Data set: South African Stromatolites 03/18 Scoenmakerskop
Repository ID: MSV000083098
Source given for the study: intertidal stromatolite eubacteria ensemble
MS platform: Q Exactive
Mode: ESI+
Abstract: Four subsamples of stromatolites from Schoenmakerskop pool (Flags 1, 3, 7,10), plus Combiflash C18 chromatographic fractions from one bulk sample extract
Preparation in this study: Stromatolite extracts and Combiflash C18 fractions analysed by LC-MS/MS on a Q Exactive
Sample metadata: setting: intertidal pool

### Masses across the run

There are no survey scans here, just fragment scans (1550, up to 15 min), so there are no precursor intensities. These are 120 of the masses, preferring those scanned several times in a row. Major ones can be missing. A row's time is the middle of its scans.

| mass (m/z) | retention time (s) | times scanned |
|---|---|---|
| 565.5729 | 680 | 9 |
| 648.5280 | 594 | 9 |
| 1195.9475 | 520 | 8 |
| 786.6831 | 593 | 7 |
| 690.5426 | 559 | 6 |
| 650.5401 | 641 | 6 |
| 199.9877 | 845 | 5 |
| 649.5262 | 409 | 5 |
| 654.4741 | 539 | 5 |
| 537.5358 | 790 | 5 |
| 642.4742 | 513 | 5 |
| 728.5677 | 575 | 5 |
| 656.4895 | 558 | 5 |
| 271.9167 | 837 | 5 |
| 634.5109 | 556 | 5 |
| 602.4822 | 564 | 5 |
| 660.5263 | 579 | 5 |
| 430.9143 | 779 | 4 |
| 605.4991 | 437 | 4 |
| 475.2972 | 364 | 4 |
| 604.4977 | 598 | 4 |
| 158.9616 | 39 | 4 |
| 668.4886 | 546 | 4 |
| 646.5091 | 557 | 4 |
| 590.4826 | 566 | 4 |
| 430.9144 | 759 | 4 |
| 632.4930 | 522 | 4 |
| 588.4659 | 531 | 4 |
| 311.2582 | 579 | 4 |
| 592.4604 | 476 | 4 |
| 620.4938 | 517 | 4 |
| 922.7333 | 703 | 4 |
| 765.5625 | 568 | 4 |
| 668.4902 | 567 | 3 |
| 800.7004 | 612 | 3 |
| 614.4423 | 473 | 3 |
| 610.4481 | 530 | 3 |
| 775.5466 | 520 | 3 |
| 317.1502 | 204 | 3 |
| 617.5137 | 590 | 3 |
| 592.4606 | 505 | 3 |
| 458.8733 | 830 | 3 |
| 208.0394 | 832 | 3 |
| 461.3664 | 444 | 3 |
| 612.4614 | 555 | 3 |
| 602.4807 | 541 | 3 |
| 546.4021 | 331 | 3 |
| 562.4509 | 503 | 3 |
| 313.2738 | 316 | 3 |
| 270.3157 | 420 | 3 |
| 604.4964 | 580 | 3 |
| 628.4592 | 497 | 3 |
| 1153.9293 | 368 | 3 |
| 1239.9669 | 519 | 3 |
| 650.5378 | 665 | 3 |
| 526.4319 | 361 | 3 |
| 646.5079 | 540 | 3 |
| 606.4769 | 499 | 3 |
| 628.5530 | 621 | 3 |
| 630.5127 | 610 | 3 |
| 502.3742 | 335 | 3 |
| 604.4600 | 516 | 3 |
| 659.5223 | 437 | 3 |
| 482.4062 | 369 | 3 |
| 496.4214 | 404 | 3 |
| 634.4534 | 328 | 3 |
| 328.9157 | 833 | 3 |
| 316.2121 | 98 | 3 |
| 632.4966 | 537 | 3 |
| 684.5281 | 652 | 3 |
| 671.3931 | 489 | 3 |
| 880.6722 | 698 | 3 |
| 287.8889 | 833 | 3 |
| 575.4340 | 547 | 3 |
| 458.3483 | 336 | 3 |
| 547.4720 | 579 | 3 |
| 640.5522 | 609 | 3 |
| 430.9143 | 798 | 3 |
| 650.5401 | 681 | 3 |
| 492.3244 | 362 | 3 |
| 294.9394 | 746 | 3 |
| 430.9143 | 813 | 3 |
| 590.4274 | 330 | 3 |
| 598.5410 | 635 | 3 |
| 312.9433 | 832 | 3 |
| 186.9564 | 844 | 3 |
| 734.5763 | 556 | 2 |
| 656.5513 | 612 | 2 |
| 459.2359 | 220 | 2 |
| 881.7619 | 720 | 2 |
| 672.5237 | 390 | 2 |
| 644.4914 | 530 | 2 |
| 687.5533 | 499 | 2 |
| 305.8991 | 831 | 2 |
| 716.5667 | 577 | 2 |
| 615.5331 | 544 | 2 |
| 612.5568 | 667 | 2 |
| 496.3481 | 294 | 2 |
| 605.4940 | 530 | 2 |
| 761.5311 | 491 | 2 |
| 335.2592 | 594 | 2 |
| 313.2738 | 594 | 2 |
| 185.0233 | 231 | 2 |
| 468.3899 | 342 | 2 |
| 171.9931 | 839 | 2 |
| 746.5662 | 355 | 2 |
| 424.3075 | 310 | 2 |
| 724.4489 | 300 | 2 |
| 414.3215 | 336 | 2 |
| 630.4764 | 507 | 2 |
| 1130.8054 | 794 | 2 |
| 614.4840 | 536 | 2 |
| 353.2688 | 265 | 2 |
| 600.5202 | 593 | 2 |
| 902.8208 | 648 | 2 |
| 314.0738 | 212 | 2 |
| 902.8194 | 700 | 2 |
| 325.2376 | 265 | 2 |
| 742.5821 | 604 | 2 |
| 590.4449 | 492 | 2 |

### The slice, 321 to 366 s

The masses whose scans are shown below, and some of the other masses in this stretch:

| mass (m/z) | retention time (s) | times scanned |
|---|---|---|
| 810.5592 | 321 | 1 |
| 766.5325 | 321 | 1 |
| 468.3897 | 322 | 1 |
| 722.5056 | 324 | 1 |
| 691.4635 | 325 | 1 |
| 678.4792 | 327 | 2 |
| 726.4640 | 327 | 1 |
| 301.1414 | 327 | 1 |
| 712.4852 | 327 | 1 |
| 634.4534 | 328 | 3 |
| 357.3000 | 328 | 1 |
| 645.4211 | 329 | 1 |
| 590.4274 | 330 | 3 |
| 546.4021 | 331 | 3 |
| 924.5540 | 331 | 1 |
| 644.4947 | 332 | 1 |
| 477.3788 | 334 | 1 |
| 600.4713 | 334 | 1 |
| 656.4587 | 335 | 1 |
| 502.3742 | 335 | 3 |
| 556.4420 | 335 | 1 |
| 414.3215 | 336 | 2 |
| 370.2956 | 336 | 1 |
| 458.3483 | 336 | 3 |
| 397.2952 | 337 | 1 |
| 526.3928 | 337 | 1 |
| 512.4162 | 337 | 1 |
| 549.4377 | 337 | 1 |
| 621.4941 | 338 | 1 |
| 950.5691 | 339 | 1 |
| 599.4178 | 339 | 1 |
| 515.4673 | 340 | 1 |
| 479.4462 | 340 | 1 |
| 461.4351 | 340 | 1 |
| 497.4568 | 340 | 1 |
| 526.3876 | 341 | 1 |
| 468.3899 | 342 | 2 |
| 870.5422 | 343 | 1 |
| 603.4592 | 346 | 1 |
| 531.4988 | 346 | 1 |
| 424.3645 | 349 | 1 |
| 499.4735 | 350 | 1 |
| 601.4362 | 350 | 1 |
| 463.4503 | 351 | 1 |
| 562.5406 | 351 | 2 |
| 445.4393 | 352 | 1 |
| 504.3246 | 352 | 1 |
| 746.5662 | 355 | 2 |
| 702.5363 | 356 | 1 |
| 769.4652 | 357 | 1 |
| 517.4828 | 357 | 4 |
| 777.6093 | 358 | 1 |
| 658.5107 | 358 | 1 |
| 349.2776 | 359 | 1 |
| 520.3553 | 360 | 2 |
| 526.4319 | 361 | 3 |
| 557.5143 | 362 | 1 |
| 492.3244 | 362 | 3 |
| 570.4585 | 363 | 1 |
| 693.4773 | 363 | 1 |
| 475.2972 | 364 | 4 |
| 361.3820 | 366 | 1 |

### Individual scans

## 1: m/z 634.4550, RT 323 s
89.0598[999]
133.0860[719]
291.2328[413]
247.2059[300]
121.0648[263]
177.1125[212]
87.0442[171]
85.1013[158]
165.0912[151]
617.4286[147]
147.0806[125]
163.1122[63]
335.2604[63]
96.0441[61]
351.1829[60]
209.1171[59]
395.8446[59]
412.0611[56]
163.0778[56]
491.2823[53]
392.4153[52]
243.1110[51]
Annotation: C33H60O10, [M+NH4]+: Nonoxynol-9 or an isomer (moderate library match). CCCCCCCCCc1ccc(OCCOCCOCCOCCOCCOCCOCCOCCOCCO)cc1. (Phenol ethers).
Annotated peaks: 85.1013 C6H13+; 87.0442 C4H7O2+; 89.0598 C4H9O2+; 121.0648 C8H9O+; 133.0860 C6H13O3+; 147.0806 C10H11O+; 163.1122 C11H15O+; 165.0912 C10H13O2+; 177.1125 C8H17O4+; 209.1171 C12H17O3+; 247.2059 C17H27O+; 291.2328 C19H31O2+; 617.4286 C33H61O10+ loss of NH3

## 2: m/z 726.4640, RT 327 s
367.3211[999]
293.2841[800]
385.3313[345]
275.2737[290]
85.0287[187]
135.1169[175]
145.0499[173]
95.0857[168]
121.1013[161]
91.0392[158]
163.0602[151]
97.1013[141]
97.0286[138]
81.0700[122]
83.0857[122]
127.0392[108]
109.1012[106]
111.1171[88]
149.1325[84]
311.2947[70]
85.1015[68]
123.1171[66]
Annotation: Formula candidates: C35H68NO14+ 0.61. The first would be C35H64O14 as [M+NH4]+. Assuming C35H68NO14+: fragment formulas: 385.3313 C23H45O4+, 367.3211 C23H43O3+, 311.2947 C20H39O2+, 293.2841 C20H37O+, 275.2737 C20H35+, 163.0602 C6H11O5+, 149.1325 C11H17+, 145.0499 C6H9O4+, 135.1169 C10H15+, 127.0392 C6H7O3+, 111.1171 C8H15+, 109.1012 C8H13+, 97.1013 C7H13+, 97.0286 C5H5O2+, 95.0857 C7H11+, 91.0392 C3H7O3+, 85.1015 C6H13+, 85.0287 C4H5O2+, 83.0857 C6H11+, 81.0700 C6H9+.

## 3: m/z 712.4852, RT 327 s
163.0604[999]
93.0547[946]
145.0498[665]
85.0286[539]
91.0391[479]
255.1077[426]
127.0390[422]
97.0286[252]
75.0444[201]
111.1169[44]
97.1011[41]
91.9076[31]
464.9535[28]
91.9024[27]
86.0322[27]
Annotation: Likely formula C35H66O13 ([M+NH4]+, ion C35H70NO13+). Estimated probability 0.99.
Annotated peaks: 75.0444 C3H7O2+; 85.0286 C4H5O2+; 91.0391 C3H7O3+; 93.0547 C3H9O3+; 97.0286 C5H5O2+; 97.1011 C7H13+; 111.1169 C8H15+; 127.0390 C6H7O3+; 145.0498 C6H9O4+; 163.0604 C6H11O5+; 255.1077 C9H19O8+

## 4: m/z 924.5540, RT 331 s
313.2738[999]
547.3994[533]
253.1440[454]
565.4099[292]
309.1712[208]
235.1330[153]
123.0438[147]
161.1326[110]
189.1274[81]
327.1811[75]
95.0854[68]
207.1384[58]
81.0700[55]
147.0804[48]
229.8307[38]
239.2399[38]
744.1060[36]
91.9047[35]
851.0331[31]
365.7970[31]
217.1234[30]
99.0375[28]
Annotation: Low-mass fragments fit 161.1326 C12H17+, 123.0438 C7H7O2+, 95.0854 C7H11+, 81.0700 C6H9+.

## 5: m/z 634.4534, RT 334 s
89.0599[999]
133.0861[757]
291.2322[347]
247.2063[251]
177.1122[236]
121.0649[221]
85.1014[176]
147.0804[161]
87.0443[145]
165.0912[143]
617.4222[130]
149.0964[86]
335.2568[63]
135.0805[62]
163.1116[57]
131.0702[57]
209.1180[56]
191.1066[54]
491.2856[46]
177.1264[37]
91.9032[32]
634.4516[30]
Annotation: [M+NH4]+, C33H60O10, CCCCCCCCCc1ccc(OCCOCCOCCOCCOCCOCCOCCOCCOCCO)cc1, Nonoxynol-9 [level 2]. Compound class: Benzenoids > Phenol ethers.
Annotated peaks: 85.1014 C6H13+ from *CCCCCC; 87.0443 C4H7O2+; 89.0599 C4H9O2+ from *CCOCCO; 121.0649 C8H9O+; 131.0702 C6H11O3+; 133.0861 C6H13O3+ from *CCOCCOCCO; 135.0805 C9H11O+; 147.0804 C10H11O+; 149.0964 C10H13O+; 163.1116 C11H15O+; 165.0912 C10H13O2+; 177.1122 C8H17O4+ from *CCOCCOCCOCCO; 191.1066 C12H15O2+; 209.1180 C12H17O3+; 247.2063 C17H27O+ from *CCOc1ccc(CCCCCCCCC)cc1; 291.2322 C19H31O2+ from *CCOCCOc1ccc(CCCCCCCCC)cc1; 491.2856 C24H43O10+ from *c1ccc(OCCOCCOCCOCCOCCOCCOCCOCCOCCO)cc1; 634.4516 precursor

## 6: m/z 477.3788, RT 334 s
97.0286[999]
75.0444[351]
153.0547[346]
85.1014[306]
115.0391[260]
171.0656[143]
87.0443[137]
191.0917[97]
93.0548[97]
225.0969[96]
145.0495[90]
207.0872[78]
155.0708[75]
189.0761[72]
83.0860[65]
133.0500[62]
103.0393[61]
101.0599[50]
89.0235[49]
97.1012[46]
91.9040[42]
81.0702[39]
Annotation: Composition C26H53O7+; not identified further. Estimated probability 0.97. Likely class: Glycerolipids.
Annotated peaks: 75.0444 C3H7O2+; 83.0860 C6H11+; 85.1014 C6H13+; 87.0443 C4H7O2+; 89.0235 C3H5O3+; 93.0548 C3H9O3+; 97.0286 C5H5O2+; 97.1012 C7H13+; 101.0599 C5H9O2+; 103.0393 C4H7O3+; 115.0391 C5H7O3+; 133.0500 C5H9O4+; 145.0495 C6H9O4+; 153.0547 C8H9O3+; 155.0708 C8H11O3+; 171.0656 C8H11O4+; 189.0761 C8H13O5+; 191.0917 C8H15O5+; 207.0872 C8H15O6+; 225.0969 C8H17O7+

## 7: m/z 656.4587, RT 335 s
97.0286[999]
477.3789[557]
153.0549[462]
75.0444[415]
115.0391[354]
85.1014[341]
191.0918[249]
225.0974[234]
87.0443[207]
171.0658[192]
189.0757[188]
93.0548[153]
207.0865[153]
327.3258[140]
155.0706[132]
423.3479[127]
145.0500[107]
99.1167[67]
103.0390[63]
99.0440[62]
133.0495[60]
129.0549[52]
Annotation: Likely formula C32H62O12 ([M+NH4]+, ion C32H66NO12+). Estimated probability 0.98.
Annotated peaks: 75.0444 C3H7O2+; 85.1014 C6H13+; 87.0443 C4H7O2+; 93.0548 C3H9O3+; 97.0286 C5H5O2+; 99.0440 C5H7O2+; 99.1167 C7H15+; 103.0390 C4H7O3+; 115.0391 C5H7O3+; 129.0549 C6H9O3+; 133.0495 C5H9O4+; 145.0500 C6H9O4+; 153.0549 C8H9O3+; 155.0706 C8H11O3+; 171.0658 C8H11O4+; 189.0757 C8H13O5+; 191.0918 C8H15O5+; 207.0865 C8H15O6+; 225.0974 C8H17O7+; 327.3258 C21H43O2+; 477.3789 C26H53O7+ loss of C6H13NO5

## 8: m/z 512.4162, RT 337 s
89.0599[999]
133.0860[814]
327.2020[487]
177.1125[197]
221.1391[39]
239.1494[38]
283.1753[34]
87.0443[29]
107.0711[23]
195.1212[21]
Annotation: Likely formula C26H54O8 ([M+NH4]+, ion C26H58NO8+). Estimated probability 0.96. Likely class: Organooxygen compounds.
Annotated peaks: 89.0599 C4H9O2+; 133.0860 C6H13O3+; 177.1125 C8H17O4+; 327.2020 C14H31O8+ loss of C12H27N

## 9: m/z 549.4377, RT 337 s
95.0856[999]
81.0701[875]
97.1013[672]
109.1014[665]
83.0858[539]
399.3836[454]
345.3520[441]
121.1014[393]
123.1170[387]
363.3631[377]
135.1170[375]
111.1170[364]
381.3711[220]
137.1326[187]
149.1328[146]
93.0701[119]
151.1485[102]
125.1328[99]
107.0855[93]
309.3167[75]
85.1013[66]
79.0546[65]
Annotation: Likely formula C30H60O8 ([M+H]+, ion C30H61O8+). Estimated probability 0.95.
Annotated peaks: 79.0546 C6H7+; 81.0701 C6H9+; 83.0858 C6H11+; 85.1013 C6H13+; 93.0701 C7H9+; 95.0856 C7H11+; 97.1013 C7H13+; 107.0855 C8H11+; 109.1014 C8H13+; 111.1170 C8H15+; 125.1328 C9H17+; 135.1170 C10H15+; 137.1326 C10H17+; 149.1328 C11H17+; 151.1485 C11H19+; 309.3167 C21H41O+; 399.3836 C25H51O3+ loss of C5H10O5

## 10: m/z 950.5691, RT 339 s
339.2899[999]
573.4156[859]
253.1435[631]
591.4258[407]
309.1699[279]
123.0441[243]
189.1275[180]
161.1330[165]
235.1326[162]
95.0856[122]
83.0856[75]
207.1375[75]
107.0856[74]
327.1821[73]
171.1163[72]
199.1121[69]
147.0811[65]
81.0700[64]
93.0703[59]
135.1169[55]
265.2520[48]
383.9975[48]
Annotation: Ion formula probably C47H84NO18+. Estimated probability 0.68.
Annotated peaks: 81.0700 C6H9+; 83.0856 C6H11+; 93.0703 C7H9+; 95.0856 C7H11+; 107.0856 C8H11+; 123.0441 C7H7O2+; 135.1169 C10H15+; 147.0811 C10H11O+; 161.1330 C12H17+; 171.1163 C13H15+; 189.1275 C13H17O+; 199.1121 C14H15O+; 207.1375 C13H19O2+; 235.1326 C14H19O3+; 253.1435 C14H21O4+; 265.2520 C18H33O+; 309.1699 C17H25O5+; 339.2899 C21H39O3+; 573.4156 C35H57O6+; 591.4258 C35H59O7+

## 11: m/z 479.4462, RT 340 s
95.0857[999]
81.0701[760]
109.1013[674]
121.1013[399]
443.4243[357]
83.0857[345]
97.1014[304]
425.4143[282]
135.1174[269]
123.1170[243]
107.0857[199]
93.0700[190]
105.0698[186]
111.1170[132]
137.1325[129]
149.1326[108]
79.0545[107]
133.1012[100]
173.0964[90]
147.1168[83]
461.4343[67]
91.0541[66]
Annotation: Composition C31H59O3+; not identified further. Estimated probability 0.99.
Annotated peaks: 79.0545 C6H7+; 81.0701 C6H9+; 83.0857 C6H11+; 91.0541 C7H7+; 93.0700 C7H9+; 95.0857 C7H11+; 97.1014 C7H13+; 105.0698 C8H9+; 107.0857 C8H11+; 109.1013 C8H13+; 111.1170 C8H15+; 133.1012 C10H13+; 135.1174 C10H15+; 137.1325 C10H17+; 147.1168 C11H15+; 149.1326 C11H17+; 425.4143 C31H53+ loss of 3 H2O; 443.4243 C31H55O+ loss of 2 H2O; 461.4343 C31H57O2+ loss of H2O

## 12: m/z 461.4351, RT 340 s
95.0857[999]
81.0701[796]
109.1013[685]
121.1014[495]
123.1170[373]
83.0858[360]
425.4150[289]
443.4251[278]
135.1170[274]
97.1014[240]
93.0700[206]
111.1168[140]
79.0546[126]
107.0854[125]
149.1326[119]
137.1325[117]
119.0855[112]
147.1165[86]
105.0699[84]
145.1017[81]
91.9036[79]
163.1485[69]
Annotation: Composition C31H57O2+; not identified further. Estimated probability 0.99.
Annotated peaks: 79.0546 C6H7+; 81.0701 C6H9+; 83.0858 C6H11+; 93.0700 C7H9+; 95.0857 C7H11+; 97.1014 C7H13+; 105.0699 C8H9+; 107.0854 C8H11+; 109.1013 C8H13+; 111.1168 C8H15+; 119.0855 C9H11+; 135.1170 C10H15+; 137.1325 C10H17+; 145.1017 C11H13+; 147.1165 C11H15+; 149.1326 C11H17+; 163.1485 C12H19+; 425.4150 C31H53+ loss of 2 H2O; 443.4251 C31H55O+ loss of H2O

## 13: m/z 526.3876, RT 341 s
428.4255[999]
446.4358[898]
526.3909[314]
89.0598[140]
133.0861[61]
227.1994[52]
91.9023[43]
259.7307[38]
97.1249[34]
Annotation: Low-mass fragments fit 133.0861 C6H13O3+, 89.0598 C4H9O2+.

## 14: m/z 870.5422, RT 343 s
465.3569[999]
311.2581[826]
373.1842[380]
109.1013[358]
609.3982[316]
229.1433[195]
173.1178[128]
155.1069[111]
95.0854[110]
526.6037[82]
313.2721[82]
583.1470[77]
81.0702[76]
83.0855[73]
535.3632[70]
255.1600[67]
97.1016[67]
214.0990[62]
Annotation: Low-mass fragments fit 173.1178 C9H17O3+, 155.1069 C9H15O2+, 109.1013 C8H13+, 97.1016 C7H13+, 95.0854 C7H11+, 83.0855 C6H11+, 81.0702 C6H9+.

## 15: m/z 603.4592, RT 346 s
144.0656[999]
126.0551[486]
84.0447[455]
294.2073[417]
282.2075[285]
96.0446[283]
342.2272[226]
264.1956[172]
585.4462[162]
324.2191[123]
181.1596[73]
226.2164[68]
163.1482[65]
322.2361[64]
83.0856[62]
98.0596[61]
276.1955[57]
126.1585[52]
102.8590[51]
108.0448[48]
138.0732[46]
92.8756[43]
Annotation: Ion formula probably C32H63N2O8+. Estimated probability 0.68.
Annotated peaks: 83.0856 C6H11+; 84.0447 C4H6NO+; 96.0446 C5H6NO+; 98.0596 C5H8NO+; 108.0448 C6H6NO+; 126.0551 C6H8NO2+; 144.0656 C6H10NO3+; 163.1482 C12H19+; 181.1596 C12H21O+; 226.2164 C14H28NO+; 264.1956 C16H26NO2+; 276.1955 C17H26NO2+; 282.2075 C16H28NO3+; 294.2073 C17H28NO3+; 324.2191 C21H28N2O+•; 342.2272 C18H32NO5+; 585.4462 C32H61N2O7+ loss of H2O

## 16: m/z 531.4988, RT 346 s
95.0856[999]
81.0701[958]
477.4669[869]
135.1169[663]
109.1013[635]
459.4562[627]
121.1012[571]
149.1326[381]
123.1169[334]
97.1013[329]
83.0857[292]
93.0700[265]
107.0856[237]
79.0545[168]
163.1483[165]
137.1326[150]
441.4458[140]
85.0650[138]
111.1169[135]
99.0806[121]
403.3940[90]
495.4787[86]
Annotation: Likely formula C32H66O5 ([M+H]+, ion C32H67O5+). Estimated probability 0.95.
Annotated peaks: 79.0545 C6H7+; 81.0701 C6H9+; 83.0857 C6H11+; 85.0650 C5H9O+; 93.0700 C7H9+; 95.0856 C7H11+; 97.1013 C7H13+; 99.0806 C6H11O+; 107.0856 C8H11+; 109.1013 C8H13+; 111.1169 C8H15+; 135.1169 C10H15+; 137.1326 C10H17+; 149.1326 C11H17+; 163.1483 C12H19+; 441.4458 C32H57+; 459.4562 C32H59O+; 477.4669 C32H61O2+ loss of 3 H2O; 495.4787 C32H63O3+ loss of 2 H2O

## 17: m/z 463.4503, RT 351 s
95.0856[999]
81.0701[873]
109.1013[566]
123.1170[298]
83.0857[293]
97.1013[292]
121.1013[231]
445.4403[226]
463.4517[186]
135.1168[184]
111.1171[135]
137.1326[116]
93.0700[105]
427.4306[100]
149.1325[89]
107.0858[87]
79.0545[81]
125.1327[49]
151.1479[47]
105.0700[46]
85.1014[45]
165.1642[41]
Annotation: Composition C31H59O2+; not identified further. Estimated probability 0.95.
Annotated peaks: 79.0545 C6H7+; 81.0701 C6H9+; 83.0857 C6H11+; 85.1014 C6H13+; 93.0700 C7H9+; 95.0856 C7H11+; 97.1013 C7H13+; 105.0700 C8H9+; 107.0858 C8H11+; 109.1013 C8H13+; 111.1171 C8H15+; 125.1327 C9H17+; 135.1168 C10H15+; 137.1326 C10H17+; 149.1325 C11H17+; 151.1479 C11H19+; 165.1642 C12H21+; 427.4306 C31H55+ loss of 2 H2O; 445.4403 C31H57O+ loss of H2O; 463.4517 precursor

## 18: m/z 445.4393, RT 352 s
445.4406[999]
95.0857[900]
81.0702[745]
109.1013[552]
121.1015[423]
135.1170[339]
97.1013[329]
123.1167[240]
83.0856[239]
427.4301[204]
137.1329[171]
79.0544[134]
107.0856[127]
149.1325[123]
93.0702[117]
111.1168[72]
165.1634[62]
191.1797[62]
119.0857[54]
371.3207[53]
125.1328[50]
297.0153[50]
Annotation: Likely formula C31H56O ([M+H]+, ion C31H57O+). Estimated probability 0.83.
Annotated peaks: 79.0544 C6H7+; 81.0702 C6H9+; 83.0856 C6H11+; 93.0702 C7H9+; 95.0857 C7H11+; 97.1013 C7H13+; 107.0856 C8H11+; 109.1013 C8H13+; 111.1168 C8H15+; 119.0857 C9H11+; 125.1328 C9H17+; 135.1170 C10H15+; 137.1329 C10H17+; 149.1325 C11H17+; 165.1634 C12H21+; 191.1797 C14H23+; 427.4301 C31H55+ loss of H2O; 445.4406 precursor

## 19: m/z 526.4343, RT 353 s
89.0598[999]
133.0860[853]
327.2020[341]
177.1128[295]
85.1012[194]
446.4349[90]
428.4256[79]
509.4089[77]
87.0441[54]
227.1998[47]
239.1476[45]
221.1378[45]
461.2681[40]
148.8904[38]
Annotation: Likely formula C27H56O8 ([M+NH4]+, ion C27H60NO8+). Estimated probability 0.97. Likely class: Organooxygen compounds.
Ranked candidates for C27H56O8 [M+NH4]+: 19% CCCCCCCCCCCCCOCCOCCOCCOCCOCCOCCOCCO; 10% CCCCCCCCCCCC(C)OCCOCCOCCOCCOCCOCCOCCO (in silico); 71% other
Annotated peaks: 85.1012 C6H13+; 87.0441 C4H7O2+; 327.2020 C14H31O8+ loss of C13H29N

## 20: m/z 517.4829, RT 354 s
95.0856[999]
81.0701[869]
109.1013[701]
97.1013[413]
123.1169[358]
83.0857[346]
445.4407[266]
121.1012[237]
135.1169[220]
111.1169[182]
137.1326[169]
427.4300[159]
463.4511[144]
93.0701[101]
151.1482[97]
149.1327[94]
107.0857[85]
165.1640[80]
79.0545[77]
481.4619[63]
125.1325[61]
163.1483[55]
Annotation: Likely formula C31H64O5 ([M+H]+, ion C31H65O5+). Estimated probability 0.97. Likely class: Fatty Acyls.
Annotated peaks: 79.0545 C6H7+; 81.0701 C6H9+; 83.0857 C6H11+; 93.0701 C7H9+; 95.0856 C7H11+; 97.1013 C7H13+; 107.0857 C8H11+; 109.1013 C8H13+; 111.1169 C8H15+; 125.1325 C9H17+; 135.1169 C10H15+; 137.1326 C10H17+; 149.1327 C11H17+; 151.1482 C11H19+; 163.1483 C12H19+; 165.1640 C12H21+; 427.4300 C31H55+; 445.4407 C31H57O+; 463.4511 C31H59O2+ loss of 3 H2O; 481.4619 C31H61O3+ loss of 2 H2O

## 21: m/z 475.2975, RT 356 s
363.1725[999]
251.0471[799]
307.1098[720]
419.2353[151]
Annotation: Likely formula C28H43O4P ([M+H]+, ion C28H44O4P+). Estimated probability 0.99. Likely class: Organic phosphoric acids and derivatives.
Ranked candidates for C28H43O4P [M+H]+: 36% bis(2,4-ditert-butylphenyl) hydrogen phosphate, CC(C)(C)c1ccc(OP(=O)(O)Oc2ccc(C(C)(C)C)cc2C(C)(C)C)c(C(C)(C)C)c1; 64% other
Annotated peaks: 251.0471 C12H12O4P+; 307.1098 C16H20O4P+ loss of C12H24; 363.1725 C20H28O4P+ loss of C8H16; 419.2353 C24H36O4P+ loss of C4H8

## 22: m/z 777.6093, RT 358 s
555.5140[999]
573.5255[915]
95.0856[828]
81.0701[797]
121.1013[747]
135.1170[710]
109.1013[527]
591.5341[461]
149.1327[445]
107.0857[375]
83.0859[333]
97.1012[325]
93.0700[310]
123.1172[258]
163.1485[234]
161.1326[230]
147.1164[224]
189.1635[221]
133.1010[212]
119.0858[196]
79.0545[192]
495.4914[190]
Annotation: Low-mass fragments fit 163.1485 C12H19+, 161.1326 C12H17+, 149.1327 C11H17+, 147.1164 C11H15+, 135.1170 C10H15+, 133.1010 C10H13+, 119.0858 C9H11+, 109.1013 C8H13+, 107.0857 C8H11+, 97.1012 C7H13+, 95.0856 C7H11+, 93.0700 C7H9+, 83.0859 C6H11+, 81.0701 C6H9+, 79.0545 C6H7+.

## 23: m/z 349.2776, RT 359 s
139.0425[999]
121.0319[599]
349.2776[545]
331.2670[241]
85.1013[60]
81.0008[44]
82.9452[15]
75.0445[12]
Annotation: Ion C19H41O3S+; neutral C19H40O3S, RDBE 0; structure open.
Annotated peaks: 81.0008 CH5O2S+; 85.1013 C6H13+; 121.0319 C4H9O2S+; 139.0425 C4H11O3S+; 331.2670 C19H39O2S+ loss of H2O; 349.2776 precursor

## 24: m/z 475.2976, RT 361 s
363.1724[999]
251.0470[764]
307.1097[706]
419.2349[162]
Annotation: Likely formula C28H43O4P ([M+H]+, ion C28H44O4P+). Estimated probability 0.99. Likely class: Organic phosphoric acids and derivatives.
Ranked candidates for C28H43O4P [M+H]+: 36% bis(2,4-ditert-butylphenyl) hydrogen phosphate, CC(C)(C)c1ccc(OP(=O)(O)Oc2ccc(C(C)(C)C)cc2C(C)(C)C)c(C(C)(C)C)c1; 64% other
Annotated peaks: 251.0470 C12H12O4P+; 307.1097 C16H20O4P+ loss of C12H24; 363.1724 C20H28O4P+ loss of C8H16; 419.2349 C24H36O4P+ loss of C4H8

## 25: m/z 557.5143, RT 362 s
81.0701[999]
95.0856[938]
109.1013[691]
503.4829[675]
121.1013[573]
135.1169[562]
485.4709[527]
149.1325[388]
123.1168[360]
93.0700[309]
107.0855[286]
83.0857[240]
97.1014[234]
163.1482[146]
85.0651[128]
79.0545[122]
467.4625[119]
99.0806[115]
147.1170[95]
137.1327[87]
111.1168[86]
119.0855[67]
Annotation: Likely formula C34H68O5 ([M+H]+, ion C34H69O5+). Estimated probability 0.97.
Ranked candidates for C34H68O5 [M+H]+: 27% 2-[2,2,3,3-tetrakis(2-hydroxyethyl)cyclotetracosyl]ethanol, OCCC1CCCCCCCCCCCCCCCCCCCCCC(CCO)(CCO)C1(CCO)CCO; 7% cyclotetratriacontane-1,1,2,2,3-pentol, OC1CCCCCCCCCCCCCCCCCCCCCCCCCCCCCCCC(O)(O)C1(O)O; 6% [2,2,3,3-tetrakis(hydroxymethyl)cyclononacosyl]methanol, OCC1CCCCCCCCCCCCCCCCCCCCCCCCCCC(CO)(CO)C1(CO)CO; 60% other
Annotated peaks: 79.0545 C6H7+; 81.0701 C6H9+; 83.0857 C6H11+; 85.0651 C5H9O+; 93.0700 C7H9+; 95.0856 C7H11+; 97.1014 C7H13+; 99.0806 C6H11O+; 107.0855 C8H11+; 109.1013 C8H13+; 111.1168 C8H15+; 119.0855 C9H11+; 135.1169 C10H15+; 137.1327 C10H17+; 147.1170 C11H15+; 149.1325 C11H17+; 163.1482 C12H19+; 467.4625 C34H59+; 485.4709 C34H61O+; 503.4829 C34H63O2+ loss of 3 H2O

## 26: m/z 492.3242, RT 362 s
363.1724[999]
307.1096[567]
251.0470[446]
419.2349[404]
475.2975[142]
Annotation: Appears at about the same time as scan 21, and together they fit one molecule, C28H43O4P, as [M+H]+ there and [M+NH4]+ here. Tentatively bis(2,4-ditert-butylphenyl) hydrogen phosphate, CC(C)(C)c1ccc(OP(=O)(O)Oc2ccc(C(C)(C)C)cc2C(C)(C)C)c(C(C)(C)C)c1 (C28H43O4P, [M+NH4]+). Estimated probability 0.64. Likely class: Organic phosphoric acids and derivatives.
Ranked candidates for C28H43O4P [M+NH4]+: 64% bis(2,4-ditert-butylphenyl) hydrogen phosphate, CC(C)(C)c1ccc(OP(=O)(O)Oc2ccc(C(C)(C)C)cc2C(C)(C)C)c(C(C)(C)C)c1; 4% bis(2,6-ditert-butylphenyl) hydrogen phosphate, CC(C)(C)c1cccc(C(C)(C)C)c1OP(=O)(O)Oc1c(C(C)(C)C)cccc1C(C)(C)C; 3% bis(3,5-ditert-butylphenyl) hydrogen phosphate, CC(C)(C)c1cc(OP(=O)(O)Oc2cc(C(C)(C)C)cc(C(C)(C)C)c2)cc(C(C)(C)C)c1; 29% other
Annotated peaks: 251.0470 C12H12O4P+; 307.1096 C16H20O4P+ loss of C12H27N; 363.1724 C20H28O4P+ loss of C8H19N; 419.2349 C24H36O4P+ loss of C4H11N; 475.2975 C28H44O4P+ loss of NH3

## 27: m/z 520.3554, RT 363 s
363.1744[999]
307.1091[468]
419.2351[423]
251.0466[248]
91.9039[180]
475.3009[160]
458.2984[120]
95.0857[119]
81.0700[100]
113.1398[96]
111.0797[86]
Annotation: Ion formula probably C30H51NO4P+.

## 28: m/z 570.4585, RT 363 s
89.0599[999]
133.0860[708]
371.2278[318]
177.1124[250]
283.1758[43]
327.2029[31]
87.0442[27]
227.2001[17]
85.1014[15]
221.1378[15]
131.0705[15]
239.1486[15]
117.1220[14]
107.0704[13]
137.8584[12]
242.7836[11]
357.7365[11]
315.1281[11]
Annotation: Likely formula C29H60O9 ([M+NH4]+, ion C29H64NO9+). Estimated probability 0.96. Likely class: Organooxygen compounds.
Ranked candidates for C29H60O9 [M+NH4]+: 26% CCCCCCCCCCCC(C)OCCOCCOCCOCCOCCOCCOCCOCCO; 14% CCCCCCCCCCCCCOCCOCCOCCOCCOCCOCCOCCOCCO; 4% CCCCCCCCCCC(CC)OCCOCCOCCOCCOCCOCCOCCOCCO (in silico); 3% CCCCCCC(CCCCCC)OCCOCCOCCOCCOCCOCCOCCOCCO (in silico); 53% other
Annotated peaks: 89.0599 C4H9O2+; 133.0860 C6H13O3+; 177.1124 C8H17O4+; 283.1758 C12H27O7+; 371.2278 C16H35O9+ loss of C13H29N

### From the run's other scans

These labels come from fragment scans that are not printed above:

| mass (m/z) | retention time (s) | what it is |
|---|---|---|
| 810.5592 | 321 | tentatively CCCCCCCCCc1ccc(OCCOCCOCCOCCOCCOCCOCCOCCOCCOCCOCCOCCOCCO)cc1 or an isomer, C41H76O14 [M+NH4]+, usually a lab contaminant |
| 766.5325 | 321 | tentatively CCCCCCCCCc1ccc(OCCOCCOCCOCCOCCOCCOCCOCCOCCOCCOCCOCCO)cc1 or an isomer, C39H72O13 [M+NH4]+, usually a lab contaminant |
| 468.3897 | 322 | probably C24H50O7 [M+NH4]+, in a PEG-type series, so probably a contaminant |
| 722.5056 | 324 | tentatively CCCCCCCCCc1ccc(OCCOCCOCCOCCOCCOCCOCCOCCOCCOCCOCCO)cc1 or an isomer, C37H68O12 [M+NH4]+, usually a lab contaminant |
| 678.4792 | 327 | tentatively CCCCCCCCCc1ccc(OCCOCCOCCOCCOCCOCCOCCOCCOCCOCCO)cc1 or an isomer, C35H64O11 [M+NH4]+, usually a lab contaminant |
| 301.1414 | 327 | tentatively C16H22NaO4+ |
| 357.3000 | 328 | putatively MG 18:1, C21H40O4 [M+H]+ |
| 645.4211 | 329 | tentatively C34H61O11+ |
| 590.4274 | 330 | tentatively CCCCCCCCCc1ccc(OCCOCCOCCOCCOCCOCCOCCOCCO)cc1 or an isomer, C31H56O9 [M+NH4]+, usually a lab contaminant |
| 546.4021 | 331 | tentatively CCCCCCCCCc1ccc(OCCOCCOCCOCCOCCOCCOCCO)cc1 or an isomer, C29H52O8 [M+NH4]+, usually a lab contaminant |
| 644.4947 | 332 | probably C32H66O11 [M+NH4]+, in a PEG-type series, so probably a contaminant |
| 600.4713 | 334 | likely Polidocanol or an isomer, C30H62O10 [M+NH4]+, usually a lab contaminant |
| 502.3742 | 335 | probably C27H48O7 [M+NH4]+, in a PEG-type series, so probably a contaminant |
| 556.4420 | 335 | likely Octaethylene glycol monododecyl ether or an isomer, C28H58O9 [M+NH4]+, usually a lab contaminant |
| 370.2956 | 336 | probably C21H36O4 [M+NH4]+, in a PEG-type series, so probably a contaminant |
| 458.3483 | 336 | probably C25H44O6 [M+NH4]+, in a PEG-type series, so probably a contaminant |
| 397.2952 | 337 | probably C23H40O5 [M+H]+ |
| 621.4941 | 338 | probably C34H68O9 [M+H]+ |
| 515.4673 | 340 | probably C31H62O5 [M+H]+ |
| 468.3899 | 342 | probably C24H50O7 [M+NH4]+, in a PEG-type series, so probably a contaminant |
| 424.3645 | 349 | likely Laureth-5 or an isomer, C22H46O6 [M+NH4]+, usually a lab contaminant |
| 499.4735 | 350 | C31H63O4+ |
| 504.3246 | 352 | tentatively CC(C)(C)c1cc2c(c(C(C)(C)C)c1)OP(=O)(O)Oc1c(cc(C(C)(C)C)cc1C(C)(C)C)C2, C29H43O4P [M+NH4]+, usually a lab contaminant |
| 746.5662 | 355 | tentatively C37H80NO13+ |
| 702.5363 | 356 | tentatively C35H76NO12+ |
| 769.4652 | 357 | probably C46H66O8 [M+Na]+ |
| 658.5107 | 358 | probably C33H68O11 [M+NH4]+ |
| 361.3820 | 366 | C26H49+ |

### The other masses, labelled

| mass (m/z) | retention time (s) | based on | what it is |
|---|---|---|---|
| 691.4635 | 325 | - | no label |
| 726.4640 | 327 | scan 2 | no label |
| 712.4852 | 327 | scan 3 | probably C35H66O13 [M+NH4]+ |
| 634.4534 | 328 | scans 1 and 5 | putatively Nonoxynol-9, C33H60O10 [M+NH4]+, usually a lab contaminant |
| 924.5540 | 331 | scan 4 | no label |
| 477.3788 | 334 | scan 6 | C26H53O7+ |
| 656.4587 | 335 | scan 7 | probably C32H62O12 [M+NH4]+ |
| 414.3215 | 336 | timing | probably [M+NH4]+ of the molecule that gives 397.2952 (C23H40O5) |
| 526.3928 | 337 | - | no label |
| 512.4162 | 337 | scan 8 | probably C26H54O8 [M+NH4]+, in a PEG-type series, so probably a contaminant |
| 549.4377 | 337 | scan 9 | probably C30H60O8 [M+H]+ |
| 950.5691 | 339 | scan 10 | tentatively C47H84NO18+ |
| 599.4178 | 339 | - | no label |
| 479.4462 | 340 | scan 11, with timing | probably [M+H-2H2O]+ of the molecule that gives 515.4673 (C31H62O5) |
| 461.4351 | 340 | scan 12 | C31H57O2+ |
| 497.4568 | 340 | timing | probably [M+H-H2O]+ of the molecule that gives 515.4673 (C31H62O5) |
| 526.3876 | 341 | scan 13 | no label |
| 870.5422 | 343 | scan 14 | no label |
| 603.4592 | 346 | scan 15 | tentatively C32H63N2O8+ |
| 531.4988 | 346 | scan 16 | probably C32H66O5 [M+H]+ |
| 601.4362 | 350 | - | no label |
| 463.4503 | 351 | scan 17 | C31H59O2+ |
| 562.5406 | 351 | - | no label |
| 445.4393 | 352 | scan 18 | probably C31H56O [M+H]+ |
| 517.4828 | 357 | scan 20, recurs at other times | probably C31H64O5 [M+H]+ (perhaps background, or a peak's tail) |
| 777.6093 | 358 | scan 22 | no label |
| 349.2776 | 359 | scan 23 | C19H41O3S+ |
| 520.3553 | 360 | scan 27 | tentatively C30H51NO4P+ |
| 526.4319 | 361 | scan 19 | probably C27H56O8 [M+NH4]+, in a PEG-type series, so probably a contaminant |
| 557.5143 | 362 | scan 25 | probably C34H68O5 [M+H]+ |
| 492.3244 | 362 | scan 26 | tentatively bis(2,4-ditert-butylphenyl) hydrogen phosphate, C28H43O4P [M+NH4]+, usually a lab contaminant |
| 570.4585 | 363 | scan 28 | probably C29H60O9 [M+NH4]+, in a PEG-type series, so probably a contaminant |
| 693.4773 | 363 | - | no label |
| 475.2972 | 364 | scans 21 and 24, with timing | probably [M+H]+ of the molecule that gives 492.3244 (C28H43O4P), usually a lab contaminant |

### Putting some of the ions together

- At 337 s, 2 masses probably come from one molecule, C23H40O5: 397.2952 [M+H]+ and 414.3215 [M+NH4]+.
- At 340 s, 3 masses probably come from one molecule, C31H62O5: 515.4673 [M+H]+, 497.4568 [M+H-H2O]+ and 479.4462 [M+H-2H2O]+.
- At 362 s, 2 masses probably come from one molecule, tentatively bis(2,4-ditert-butylphenyl) hydrogen phosphate (C28H43O4P), usually a lab contaminant: 492.3244 [M+NH4]+ and 475.2972 [M+H]+.